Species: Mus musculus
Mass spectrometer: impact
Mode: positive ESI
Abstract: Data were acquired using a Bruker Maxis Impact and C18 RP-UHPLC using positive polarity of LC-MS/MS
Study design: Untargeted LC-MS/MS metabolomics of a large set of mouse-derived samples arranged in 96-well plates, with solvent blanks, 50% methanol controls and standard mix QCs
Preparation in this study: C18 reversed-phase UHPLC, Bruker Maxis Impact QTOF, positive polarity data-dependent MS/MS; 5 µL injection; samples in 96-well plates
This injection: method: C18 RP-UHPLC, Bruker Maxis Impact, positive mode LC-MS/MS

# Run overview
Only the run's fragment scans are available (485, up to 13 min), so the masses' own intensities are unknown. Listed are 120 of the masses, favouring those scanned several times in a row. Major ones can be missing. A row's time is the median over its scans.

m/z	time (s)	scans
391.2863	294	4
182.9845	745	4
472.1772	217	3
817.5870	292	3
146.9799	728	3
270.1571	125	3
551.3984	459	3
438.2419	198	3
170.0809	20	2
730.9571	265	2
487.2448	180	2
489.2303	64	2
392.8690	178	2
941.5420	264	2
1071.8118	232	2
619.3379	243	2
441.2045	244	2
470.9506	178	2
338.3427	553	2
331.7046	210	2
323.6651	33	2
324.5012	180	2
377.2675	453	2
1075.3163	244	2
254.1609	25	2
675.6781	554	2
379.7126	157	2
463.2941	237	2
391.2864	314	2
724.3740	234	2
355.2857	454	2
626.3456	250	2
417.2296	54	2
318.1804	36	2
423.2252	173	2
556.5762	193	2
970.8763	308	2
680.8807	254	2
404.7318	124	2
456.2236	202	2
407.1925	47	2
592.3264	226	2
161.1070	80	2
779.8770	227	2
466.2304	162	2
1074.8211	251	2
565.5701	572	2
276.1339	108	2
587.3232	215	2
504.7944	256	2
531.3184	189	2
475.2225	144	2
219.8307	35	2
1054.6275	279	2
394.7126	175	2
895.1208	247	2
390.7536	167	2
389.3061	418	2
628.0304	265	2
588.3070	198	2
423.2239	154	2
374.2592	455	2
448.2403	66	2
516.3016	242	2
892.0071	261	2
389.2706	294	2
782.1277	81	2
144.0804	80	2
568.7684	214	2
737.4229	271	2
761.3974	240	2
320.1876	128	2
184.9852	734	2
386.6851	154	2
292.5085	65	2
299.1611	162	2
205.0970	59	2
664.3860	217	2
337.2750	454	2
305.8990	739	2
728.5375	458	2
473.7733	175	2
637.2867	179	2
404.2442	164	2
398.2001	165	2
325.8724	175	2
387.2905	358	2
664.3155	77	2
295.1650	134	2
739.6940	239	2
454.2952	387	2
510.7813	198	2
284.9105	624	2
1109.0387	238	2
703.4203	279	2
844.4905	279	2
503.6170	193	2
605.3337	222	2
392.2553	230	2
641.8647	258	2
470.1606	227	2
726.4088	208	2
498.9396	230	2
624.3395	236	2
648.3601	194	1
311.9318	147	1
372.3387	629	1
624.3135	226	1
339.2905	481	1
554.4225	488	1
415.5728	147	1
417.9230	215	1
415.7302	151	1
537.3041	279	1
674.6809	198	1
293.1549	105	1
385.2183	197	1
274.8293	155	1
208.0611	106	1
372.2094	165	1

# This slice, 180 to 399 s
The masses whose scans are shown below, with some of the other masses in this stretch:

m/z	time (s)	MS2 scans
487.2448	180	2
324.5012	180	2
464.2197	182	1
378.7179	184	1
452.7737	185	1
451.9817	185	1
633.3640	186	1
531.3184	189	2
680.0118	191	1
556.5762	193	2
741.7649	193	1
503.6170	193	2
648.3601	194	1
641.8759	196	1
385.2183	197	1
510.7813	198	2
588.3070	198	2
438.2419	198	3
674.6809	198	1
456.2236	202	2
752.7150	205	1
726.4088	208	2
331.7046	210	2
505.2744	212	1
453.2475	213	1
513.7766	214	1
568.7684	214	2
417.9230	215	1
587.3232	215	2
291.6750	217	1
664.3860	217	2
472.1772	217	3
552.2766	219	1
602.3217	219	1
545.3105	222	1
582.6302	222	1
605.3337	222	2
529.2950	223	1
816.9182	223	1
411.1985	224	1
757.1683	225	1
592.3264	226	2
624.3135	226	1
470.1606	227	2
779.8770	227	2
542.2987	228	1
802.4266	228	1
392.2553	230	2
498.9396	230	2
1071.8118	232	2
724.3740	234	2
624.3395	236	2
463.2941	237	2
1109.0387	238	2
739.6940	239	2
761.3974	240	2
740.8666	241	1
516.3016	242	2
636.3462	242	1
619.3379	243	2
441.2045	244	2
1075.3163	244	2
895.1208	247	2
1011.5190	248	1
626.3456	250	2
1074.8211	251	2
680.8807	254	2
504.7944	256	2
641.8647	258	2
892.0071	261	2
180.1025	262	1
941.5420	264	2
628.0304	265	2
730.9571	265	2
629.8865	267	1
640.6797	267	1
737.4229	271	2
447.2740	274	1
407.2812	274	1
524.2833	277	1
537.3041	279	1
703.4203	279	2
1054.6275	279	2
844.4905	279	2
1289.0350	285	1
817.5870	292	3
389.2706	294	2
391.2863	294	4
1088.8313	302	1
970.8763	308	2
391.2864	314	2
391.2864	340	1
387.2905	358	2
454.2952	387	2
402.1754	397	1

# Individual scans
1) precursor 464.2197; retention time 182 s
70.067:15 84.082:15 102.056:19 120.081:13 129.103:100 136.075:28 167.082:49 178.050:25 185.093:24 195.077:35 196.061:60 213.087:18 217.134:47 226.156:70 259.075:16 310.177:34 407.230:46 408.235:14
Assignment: Candidate ion formulas, none certain: C26H30N3O5+, score 0.19. Low-mass fragments fit 120.081 C8H10N+, 102.056 C4H8NO2+, 84.082 C5H10N+.

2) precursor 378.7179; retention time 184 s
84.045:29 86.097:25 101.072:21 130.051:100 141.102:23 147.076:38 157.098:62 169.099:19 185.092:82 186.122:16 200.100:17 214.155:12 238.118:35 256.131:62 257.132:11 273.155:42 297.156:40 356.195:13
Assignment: Low-mass fragments fit 147.076 C5H11N2O3+, 130.051 C5H8NO3+, 101.072 C4H9N2O+, 86.097 C5H12N+, 84.045 C4H6NO+.

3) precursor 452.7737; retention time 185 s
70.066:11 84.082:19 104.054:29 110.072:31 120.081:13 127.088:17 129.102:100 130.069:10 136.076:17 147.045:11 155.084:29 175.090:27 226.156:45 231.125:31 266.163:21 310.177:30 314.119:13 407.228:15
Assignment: Low-mass fragments fit 127.088 C6H11N2O+, 120.081 C8H10N+, 84.082 C5H10N+, 70.066 C4H8N+.

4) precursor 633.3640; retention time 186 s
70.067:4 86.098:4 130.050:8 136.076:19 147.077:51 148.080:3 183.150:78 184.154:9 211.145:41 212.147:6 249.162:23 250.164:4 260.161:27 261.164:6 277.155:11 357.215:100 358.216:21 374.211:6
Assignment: Likely formula C31H48N6O8 ([M+H]+, ion C31H49N6O8+). (p = 0.98). Likely class: Polypeptides.
Peak assignments: 357.215 = C16H29N4O5+; 277.155 = C15H21N2O3+; 260.161 = C11H22N3O4+; 249.162 = C14H21N2O2+; 211.145 = C11H19N2O2+; 183.150 = C10H19N2O+; 147.077 = C5H11N2O3+; 136.076 = C8H10NO+; 130.050 = C5H8NO3+

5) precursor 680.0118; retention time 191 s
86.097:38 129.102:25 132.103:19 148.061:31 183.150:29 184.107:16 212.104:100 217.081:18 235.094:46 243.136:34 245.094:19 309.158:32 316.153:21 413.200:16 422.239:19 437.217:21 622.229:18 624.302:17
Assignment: Low-mass fragments fit 132.103 C6H14NO2+, 86.097 C5H12N+.

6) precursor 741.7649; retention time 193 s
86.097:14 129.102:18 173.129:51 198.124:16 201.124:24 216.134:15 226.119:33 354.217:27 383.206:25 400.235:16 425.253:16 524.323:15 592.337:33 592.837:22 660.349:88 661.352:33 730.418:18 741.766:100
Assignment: Low-mass fragments fit 86.097 C5H12N+.

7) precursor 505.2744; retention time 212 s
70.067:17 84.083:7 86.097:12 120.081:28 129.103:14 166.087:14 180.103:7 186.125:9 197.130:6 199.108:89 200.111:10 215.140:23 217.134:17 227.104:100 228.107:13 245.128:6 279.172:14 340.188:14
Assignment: Candidate ion formulas, none certain: C27H41N2O5S+, score 0.10. Low-mass fragments fit 120.081 C8H10N+, 86.097 C5H12N+.

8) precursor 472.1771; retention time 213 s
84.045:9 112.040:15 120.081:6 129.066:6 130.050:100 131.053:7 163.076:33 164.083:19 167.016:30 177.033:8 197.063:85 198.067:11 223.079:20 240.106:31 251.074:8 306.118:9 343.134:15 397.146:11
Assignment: [M+H]+ of C20H29N3O8S; a weak lead is CC(C)(C)c1cc(O)c(SCC(NC(=O)CCC(N)C(=O)O)C(=O)NCC(=O)O)cc1O or something close to it. (p = 0.51). Likely class: Carboxylic acids and derivatives.
Peak assignments: 397.146 = C18H25N2O6S+; 343.134 = C15H23N2O5S+; 251.074 = C13H15O3S+; 240.106 = C12H18NO2S+; 223.079 = C12H15O2S+; 197.063 = C10H13O2S+; 167.016 = C8H7O2S+; 164.083 = C8H10N3O+; 163.076 = C10H11O2+; 130.050 = C5H8NO3+; 129.066 = C5H9N2O2+; 120.081 = C8H10N+; 112.040 = C5H6NO2+; 84.045 = C4H6NO+
Structure candidates for C20H29N3O8S [M+H]+, most likely first: CC(C)(C)c1cc(O)c(SCC(NC(=O)CCC(N)C(=O)O)C(=O)NCC(=O)O)cc1O (12%); none of these (88%)

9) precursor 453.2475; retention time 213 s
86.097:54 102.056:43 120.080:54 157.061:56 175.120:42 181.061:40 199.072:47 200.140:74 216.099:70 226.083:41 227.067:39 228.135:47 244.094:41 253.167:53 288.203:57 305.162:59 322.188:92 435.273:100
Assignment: Low-mass fragments fit 102.056 C4H8NO2+, 86.097 C5H12N+.

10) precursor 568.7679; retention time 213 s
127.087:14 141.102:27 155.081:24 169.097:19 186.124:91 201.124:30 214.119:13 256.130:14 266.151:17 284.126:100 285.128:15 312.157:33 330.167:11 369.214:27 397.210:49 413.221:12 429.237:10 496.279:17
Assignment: No annotation.

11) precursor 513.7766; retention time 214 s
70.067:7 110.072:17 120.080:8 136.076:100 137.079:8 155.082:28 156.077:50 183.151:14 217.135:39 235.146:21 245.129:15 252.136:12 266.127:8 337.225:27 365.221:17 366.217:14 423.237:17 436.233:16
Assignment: Low-mass fragments fit 70.067 C4H8N+.

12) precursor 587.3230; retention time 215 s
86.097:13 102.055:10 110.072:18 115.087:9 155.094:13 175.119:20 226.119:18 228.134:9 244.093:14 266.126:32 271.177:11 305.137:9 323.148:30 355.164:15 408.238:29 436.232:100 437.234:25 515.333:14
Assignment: Low-mass fragments fit 115.087 C5H11N2O+, 102.055 C4H8NO2+, 86.097 C5H12N+.

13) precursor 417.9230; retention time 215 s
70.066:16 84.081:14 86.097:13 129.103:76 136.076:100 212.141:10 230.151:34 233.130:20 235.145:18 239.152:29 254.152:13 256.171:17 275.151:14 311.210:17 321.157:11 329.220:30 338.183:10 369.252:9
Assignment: Low-mass fragments fit 86.097 C5H12N+, 84.081 C5H10N+, 70.066 C4H8N+.

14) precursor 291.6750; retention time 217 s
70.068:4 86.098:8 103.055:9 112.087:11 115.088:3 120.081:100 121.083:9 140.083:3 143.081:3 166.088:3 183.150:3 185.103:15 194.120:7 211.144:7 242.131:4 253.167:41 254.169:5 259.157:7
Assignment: Low-mass fragments fit 86.098 C5H12N+.

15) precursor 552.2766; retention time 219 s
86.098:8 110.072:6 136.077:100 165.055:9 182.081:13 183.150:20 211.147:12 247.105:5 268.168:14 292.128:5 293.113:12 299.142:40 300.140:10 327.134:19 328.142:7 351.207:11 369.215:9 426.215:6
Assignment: Low-mass fragments fit 136.077 C8H10NO+, 86.098 C5H12N+.

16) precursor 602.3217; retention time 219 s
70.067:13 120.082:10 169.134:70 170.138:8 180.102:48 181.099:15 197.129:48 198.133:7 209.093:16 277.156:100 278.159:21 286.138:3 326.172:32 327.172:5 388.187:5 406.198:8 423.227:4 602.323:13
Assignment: Likely formula C30H43N5O8 ([M+H]+, ion C30H44N5O8+). (p = 0.92).
Peak assignments: 602.323 = C30H44N5O8+ precursor; 406.198 = C20H28N3O6+; 388.187 = C20H26N3O5+; 326.172 = C15H24N3O5+; 277.156 = C15H21N2O3+; 209.093 = C10H13N2O3+; 197.129 = C10H17N2O2+; 180.102 = C10H14NO2+; 169.134 = C9H17N2O+; 120.082 = C8H10N+
Structure candidates for C30H43N5O8 [M+H]+, most likely first: COC(=O)C(Cc1ccccc1)NC(=O)C1CCCN1C(=O)C(CCC(=O)O)NC(=O)C(NC(=O)C1CCCN1)C(C)C (in silico) (22%); none of these (78%)

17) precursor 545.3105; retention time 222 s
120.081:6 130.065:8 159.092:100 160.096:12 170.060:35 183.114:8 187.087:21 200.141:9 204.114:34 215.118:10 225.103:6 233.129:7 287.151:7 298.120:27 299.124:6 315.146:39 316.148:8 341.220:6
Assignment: Likely formula C27H40N6O6 ([M+H]+, ion C27H41N6O6+). This scan alone may not settle the call. (p = 0.83).
Peak assignments: 315.146 = C16H19N4O3+; 298.120 = C16H16N3O3+; 233.129 = C13H17N2O2+; 225.103 = C14H13N2O+; 215.118 = C13H15N2O+; 204.114 = C11H14N3O+; 187.087 = C11H11N2O+; 183.114 = C9H15N2O2+; 170.060 = C11H8NO+; 159.092 = C10H11N2+; 130.065 = C9H8N+; 120.081 = C8H10N+
Structure candidates for C27H40N6O6 [M+H]+, most likely first: CC(C)CC(NC(=O)C(NC(=O)C(CCC(N)=O)NC(=O)C(N)Cc1c[nH]c2ccccc12)C(C)C)C(=O)O (in silico) (10%); CCC(C)C(NC(=O)C(NC(=O)C(CCC(N)=O)NC(=O)C(N)Cc1c[nH]c2ccccc12)C(C)C)C(=O)O (in silico) (5%); none of these (85%)

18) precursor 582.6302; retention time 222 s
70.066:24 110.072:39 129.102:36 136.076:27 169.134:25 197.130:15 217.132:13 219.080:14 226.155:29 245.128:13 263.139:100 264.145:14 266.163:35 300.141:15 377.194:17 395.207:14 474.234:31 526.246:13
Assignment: Low-mass fragments fit 70.066 C4H8N+.

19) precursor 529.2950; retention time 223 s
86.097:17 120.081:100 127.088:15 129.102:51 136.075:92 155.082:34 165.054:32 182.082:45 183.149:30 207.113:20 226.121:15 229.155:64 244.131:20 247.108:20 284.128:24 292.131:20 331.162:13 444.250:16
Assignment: Tentative composition C26H45N2O7S+. The call may need more than this one scan. (p = 0.59).
Peak assignments: 284.128 = C17H18NO3+; 247.108 = C13H15N2O3+; 229.155 = C11H21N2O3+; 207.113 = C11H15N2O2+; 183.149 = C10H19N2O+; 182.082 = C9H12NO3+; 165.054 = C9H9O3+; 155.082 = C7H11N2O2+; 136.075 = C8H10NO+; 129.102 = C6H13N2O+; 127.088 = C6H11N2O+; 120.081 = C8H10N+; 86.097 = C5H12N+

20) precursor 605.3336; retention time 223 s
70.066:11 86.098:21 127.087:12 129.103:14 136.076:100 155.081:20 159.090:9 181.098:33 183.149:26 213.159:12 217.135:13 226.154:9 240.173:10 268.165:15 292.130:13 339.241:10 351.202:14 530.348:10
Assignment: Low-mass fragments fit 86.098 C5H12N+, 70.066 C4H8N+.

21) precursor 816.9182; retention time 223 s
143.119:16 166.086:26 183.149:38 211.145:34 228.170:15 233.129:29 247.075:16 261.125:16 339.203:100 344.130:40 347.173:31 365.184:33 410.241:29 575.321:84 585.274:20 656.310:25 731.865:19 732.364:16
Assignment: Unknown.

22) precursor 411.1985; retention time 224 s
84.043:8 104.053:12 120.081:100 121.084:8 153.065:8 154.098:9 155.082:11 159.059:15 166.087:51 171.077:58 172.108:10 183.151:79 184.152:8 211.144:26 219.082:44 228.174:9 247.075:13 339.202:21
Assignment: Low-mass fragments fit 120.081 C8H10N+.

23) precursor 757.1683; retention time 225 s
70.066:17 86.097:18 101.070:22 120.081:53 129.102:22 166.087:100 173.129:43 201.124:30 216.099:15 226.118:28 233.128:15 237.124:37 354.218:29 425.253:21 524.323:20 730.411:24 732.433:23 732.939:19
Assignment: Low-mass fragments fit 120.081 C8H10N+, 86.097 C5H12N+, 70.066 C4H8N+.

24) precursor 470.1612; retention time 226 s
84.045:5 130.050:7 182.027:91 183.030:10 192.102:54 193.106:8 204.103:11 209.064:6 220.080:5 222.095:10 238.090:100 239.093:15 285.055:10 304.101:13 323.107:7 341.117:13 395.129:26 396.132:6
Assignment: Likely formula C20H27N3O8S ([M+H]+, ion C20H28N3O8S+). (p = 0.78). Likely class: Carboxylic acids and derivatives.
Peak assignments: 395.129 = C18H23N2O6S+; 341.117 = C15H21N2O5S+; 323.107 = C15H19N2O4S+; 285.055 = C11H13N2O5S+; 238.090 = C12H16NO2S+; 222.095 = C12H16NOS+; 220.080 = C12H14NOS+; 209.064 = C11H13O2S+; 204.103 = C12H14NO2+; 192.102 = C11H14NO2+; 182.027 = C8H8NO2S+; 130.050 = C5H8NO3+; 84.045 = C4H6NO+

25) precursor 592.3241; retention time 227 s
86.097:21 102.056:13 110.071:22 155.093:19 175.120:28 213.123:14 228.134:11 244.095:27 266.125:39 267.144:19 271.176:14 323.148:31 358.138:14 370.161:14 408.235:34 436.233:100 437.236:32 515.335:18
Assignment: Low-mass fragments fit 102.056 C4H8NO2+, 86.097 C5H12N+.

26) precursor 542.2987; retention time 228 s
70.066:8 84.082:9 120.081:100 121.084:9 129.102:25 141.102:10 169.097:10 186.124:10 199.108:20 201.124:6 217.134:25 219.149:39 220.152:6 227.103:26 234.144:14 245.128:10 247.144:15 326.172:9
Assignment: Low-mass fragments fit 120.081 C8H10N+, 84.082 C5H10N+, 70.066 C4H8N+.

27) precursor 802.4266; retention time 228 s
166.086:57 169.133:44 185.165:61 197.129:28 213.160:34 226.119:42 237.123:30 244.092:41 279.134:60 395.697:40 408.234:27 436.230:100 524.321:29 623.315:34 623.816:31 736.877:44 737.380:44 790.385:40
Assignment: Not annotated.

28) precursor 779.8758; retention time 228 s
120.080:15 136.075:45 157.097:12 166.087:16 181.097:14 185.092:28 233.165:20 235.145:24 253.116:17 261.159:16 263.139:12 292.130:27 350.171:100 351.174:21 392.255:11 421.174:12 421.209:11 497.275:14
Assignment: No confident match or formula.

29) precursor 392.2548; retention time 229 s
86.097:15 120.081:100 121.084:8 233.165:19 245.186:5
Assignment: [M+H]+ of C21H33N3O4; a weak lead is Phe-Leu-Ile, CCC(C)C(NC(=O)C(CC(C)C)NC(=O)C(N)Cc1ccccc1)C(=O)O or something close to it. (p = 0.53). Likely class: Polypeptides.
Peak assignments: 245.186 = C12H25N2O3+; 233.165 = C14H21N2O+; 120.081 = C8H10N+; 86.097 = C5H12N+

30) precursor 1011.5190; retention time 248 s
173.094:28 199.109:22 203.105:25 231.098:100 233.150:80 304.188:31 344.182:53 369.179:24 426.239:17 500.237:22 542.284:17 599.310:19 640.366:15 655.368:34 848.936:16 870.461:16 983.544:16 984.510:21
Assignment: Neutral losses: HCN to 984.510.

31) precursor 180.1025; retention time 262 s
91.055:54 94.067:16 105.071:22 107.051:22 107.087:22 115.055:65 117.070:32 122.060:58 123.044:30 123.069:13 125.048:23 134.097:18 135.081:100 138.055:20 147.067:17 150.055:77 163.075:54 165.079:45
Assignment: Composition C10H14NO2+; not identified further. (p = 1.00).
Peak assignments: 163.075 = C10H11O2+; 150.055 = C8H8NO2+; 138.055 = C7H8NO2+; 135.081 = C9H11O+; 134.097 = C9H12N+; 123.044 = C7H7O2+; 122.060 = C7H8NO+; 117.070 = C9H9+; 115.055 = C9H7+; 107.087 = C8H11+; 107.051 = C7H7O+; 105.071 = C8H9+; 94.067 = C6H8N+; 91.055 = C7H7+

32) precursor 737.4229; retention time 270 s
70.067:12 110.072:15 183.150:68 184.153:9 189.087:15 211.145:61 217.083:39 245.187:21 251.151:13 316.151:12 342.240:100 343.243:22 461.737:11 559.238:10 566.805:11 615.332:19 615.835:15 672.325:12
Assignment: Unassigned.

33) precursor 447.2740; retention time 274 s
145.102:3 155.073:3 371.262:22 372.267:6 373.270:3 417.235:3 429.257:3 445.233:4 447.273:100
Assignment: Likely formula C24H40O6 ([M+Na]+, ion C24H40NaO6+). This scan alone may not settle the call. (p = 0.82).
Peak assignments: 447.273 = C24H40NaO6+ precursor; 373.270 = C22H38NaO3+; 371.262 = C24H35O3+; 145.102 = C11H13+

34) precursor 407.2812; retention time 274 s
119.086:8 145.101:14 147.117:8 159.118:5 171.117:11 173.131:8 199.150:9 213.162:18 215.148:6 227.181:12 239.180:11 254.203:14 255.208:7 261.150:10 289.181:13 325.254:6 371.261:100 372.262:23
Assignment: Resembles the [M+H-H2O]+ spectrum of a known compound (CC(CC(=O)O)C1CCC2C3C(O)CC4CC(O)CCC4(C)C3CC(O)C12C, m/z 377.2686); the precursor differs by +CH2O. That gives C24H39O5+. The link is tentative.
Peak assignments: 371.261 = C24H35O3+; 289.181 = C18H25O3+; 261.150 = C16H21O3+; 227.181 = C17H23+; 199.150 = C15H19+; 171.117 = C13H15+; 159.118 = C12H15+; 147.117 = C11H15+; 145.101 = C11H13+; 119.086 = C9H11+

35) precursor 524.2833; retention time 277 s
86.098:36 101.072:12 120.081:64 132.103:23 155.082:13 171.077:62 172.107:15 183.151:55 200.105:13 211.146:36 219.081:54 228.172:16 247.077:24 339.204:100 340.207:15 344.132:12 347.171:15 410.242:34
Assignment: Low-mass fragments fit 120.081 C8H10N+, 101.072 C4H9N2O+.

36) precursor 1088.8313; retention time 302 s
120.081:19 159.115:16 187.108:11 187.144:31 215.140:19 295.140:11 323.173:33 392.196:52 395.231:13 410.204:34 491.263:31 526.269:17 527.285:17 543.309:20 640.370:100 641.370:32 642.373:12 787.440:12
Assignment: Low-mass fragments fit 120.081 C8H10N+.

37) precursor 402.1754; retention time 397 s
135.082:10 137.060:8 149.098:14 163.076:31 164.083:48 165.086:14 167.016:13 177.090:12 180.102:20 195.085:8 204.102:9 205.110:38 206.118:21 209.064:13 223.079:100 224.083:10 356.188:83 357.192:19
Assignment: Candidate ion formulas, none certain: C22H28NO4S+, score 0.57. The first would be C22H27NO4S as [M+H]+. Assuming C22H28NO4S+: peaks explained: 356.188 C21H26NO4+, 223.079 C12H15O2S+, 209.064 C11H13O2S+, 206.118 C12H16NO2+, 204.102 C12H14NO2+, 195.085 C11H15OS+, 180.102 C10H14NO2+, 177.090 C11H13O2+, 167.016 C8H7O2S+, 163.076 C10H11O2+, 149.098 C10H13O+, 137.060 C8H9O2+, 135.082 C9H11O+.

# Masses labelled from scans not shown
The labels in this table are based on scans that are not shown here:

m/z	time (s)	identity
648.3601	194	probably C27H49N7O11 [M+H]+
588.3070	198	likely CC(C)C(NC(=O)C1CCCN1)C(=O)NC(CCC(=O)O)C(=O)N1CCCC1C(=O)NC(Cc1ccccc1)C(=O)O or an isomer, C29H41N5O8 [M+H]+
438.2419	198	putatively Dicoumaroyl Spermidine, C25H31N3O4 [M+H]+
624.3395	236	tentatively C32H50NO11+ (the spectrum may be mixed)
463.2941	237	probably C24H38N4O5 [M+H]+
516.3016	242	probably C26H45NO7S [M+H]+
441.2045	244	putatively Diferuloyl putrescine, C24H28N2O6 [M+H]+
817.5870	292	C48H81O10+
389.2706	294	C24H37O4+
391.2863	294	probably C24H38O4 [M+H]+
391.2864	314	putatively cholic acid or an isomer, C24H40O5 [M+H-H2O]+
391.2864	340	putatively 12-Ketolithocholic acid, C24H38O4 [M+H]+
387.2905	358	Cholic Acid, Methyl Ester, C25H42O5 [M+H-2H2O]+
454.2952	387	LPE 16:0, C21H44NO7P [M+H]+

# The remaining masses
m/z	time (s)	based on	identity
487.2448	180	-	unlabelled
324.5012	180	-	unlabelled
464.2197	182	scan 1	unlabelled
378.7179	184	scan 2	unlabelled
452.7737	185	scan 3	unlabelled
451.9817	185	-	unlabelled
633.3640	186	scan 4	probably C31H48N6O8 [M+H]+
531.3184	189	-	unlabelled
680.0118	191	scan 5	unlabelled
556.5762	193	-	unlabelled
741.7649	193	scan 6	unlabelled
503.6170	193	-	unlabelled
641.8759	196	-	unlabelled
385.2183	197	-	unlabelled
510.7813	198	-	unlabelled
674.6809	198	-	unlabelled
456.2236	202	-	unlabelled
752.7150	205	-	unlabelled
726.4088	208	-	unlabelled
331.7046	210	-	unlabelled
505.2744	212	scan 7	unlabelled
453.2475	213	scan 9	unlabelled
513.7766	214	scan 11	unlabelled
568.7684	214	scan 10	unlabelled
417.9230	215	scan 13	unlabelled
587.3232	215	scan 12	unlabelled
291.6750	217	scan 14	unlabelled
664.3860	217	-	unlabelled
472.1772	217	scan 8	tentatively CC(C)(C)c1cc(O)c(SCC(NC(=O)CCC(N)C(=O)O)C(=O)NCC(=O)O)cc1O or an isomer, C20H29N3O8S [M+H]+
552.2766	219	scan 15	unlabelled
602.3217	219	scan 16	probably C30H43N5O8 [M+H]+
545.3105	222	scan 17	probably C27H40N6O6 [M+H]+
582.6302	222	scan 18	unlabelled
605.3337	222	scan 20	unlabelled
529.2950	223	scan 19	tentatively C26H45N2O7S+
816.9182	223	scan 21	unlabelled
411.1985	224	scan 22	unlabelled
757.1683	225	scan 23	unlabelled
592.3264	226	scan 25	unlabelled
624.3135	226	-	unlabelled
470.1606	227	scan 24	probably C20H27N3O8S [M+H]+
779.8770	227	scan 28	unlabelled
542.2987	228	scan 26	unlabelled
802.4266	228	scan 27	unlabelled
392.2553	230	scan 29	tentatively Phe-Leu-Ile or an isomer, C21H33N3O4 [M+H]+
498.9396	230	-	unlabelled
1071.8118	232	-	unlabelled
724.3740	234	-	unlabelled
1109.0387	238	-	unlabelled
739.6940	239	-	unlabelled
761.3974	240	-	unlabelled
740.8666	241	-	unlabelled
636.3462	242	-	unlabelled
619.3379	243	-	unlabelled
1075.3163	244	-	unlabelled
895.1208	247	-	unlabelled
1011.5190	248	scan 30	unlabelled
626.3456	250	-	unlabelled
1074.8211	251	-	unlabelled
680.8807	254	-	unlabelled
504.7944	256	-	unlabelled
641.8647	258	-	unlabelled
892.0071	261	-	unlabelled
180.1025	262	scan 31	C10H14NO2+
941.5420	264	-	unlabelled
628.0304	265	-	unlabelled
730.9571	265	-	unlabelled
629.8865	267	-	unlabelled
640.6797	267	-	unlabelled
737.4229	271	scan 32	unlabelled
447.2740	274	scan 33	probably C24H40O6 [M+Na]+
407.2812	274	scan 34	C24H39O5+
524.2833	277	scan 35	unlabelled
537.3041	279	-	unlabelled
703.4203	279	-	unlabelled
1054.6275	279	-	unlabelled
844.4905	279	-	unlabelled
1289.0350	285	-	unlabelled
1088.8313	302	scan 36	unlabelled
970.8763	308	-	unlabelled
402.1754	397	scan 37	unlabelled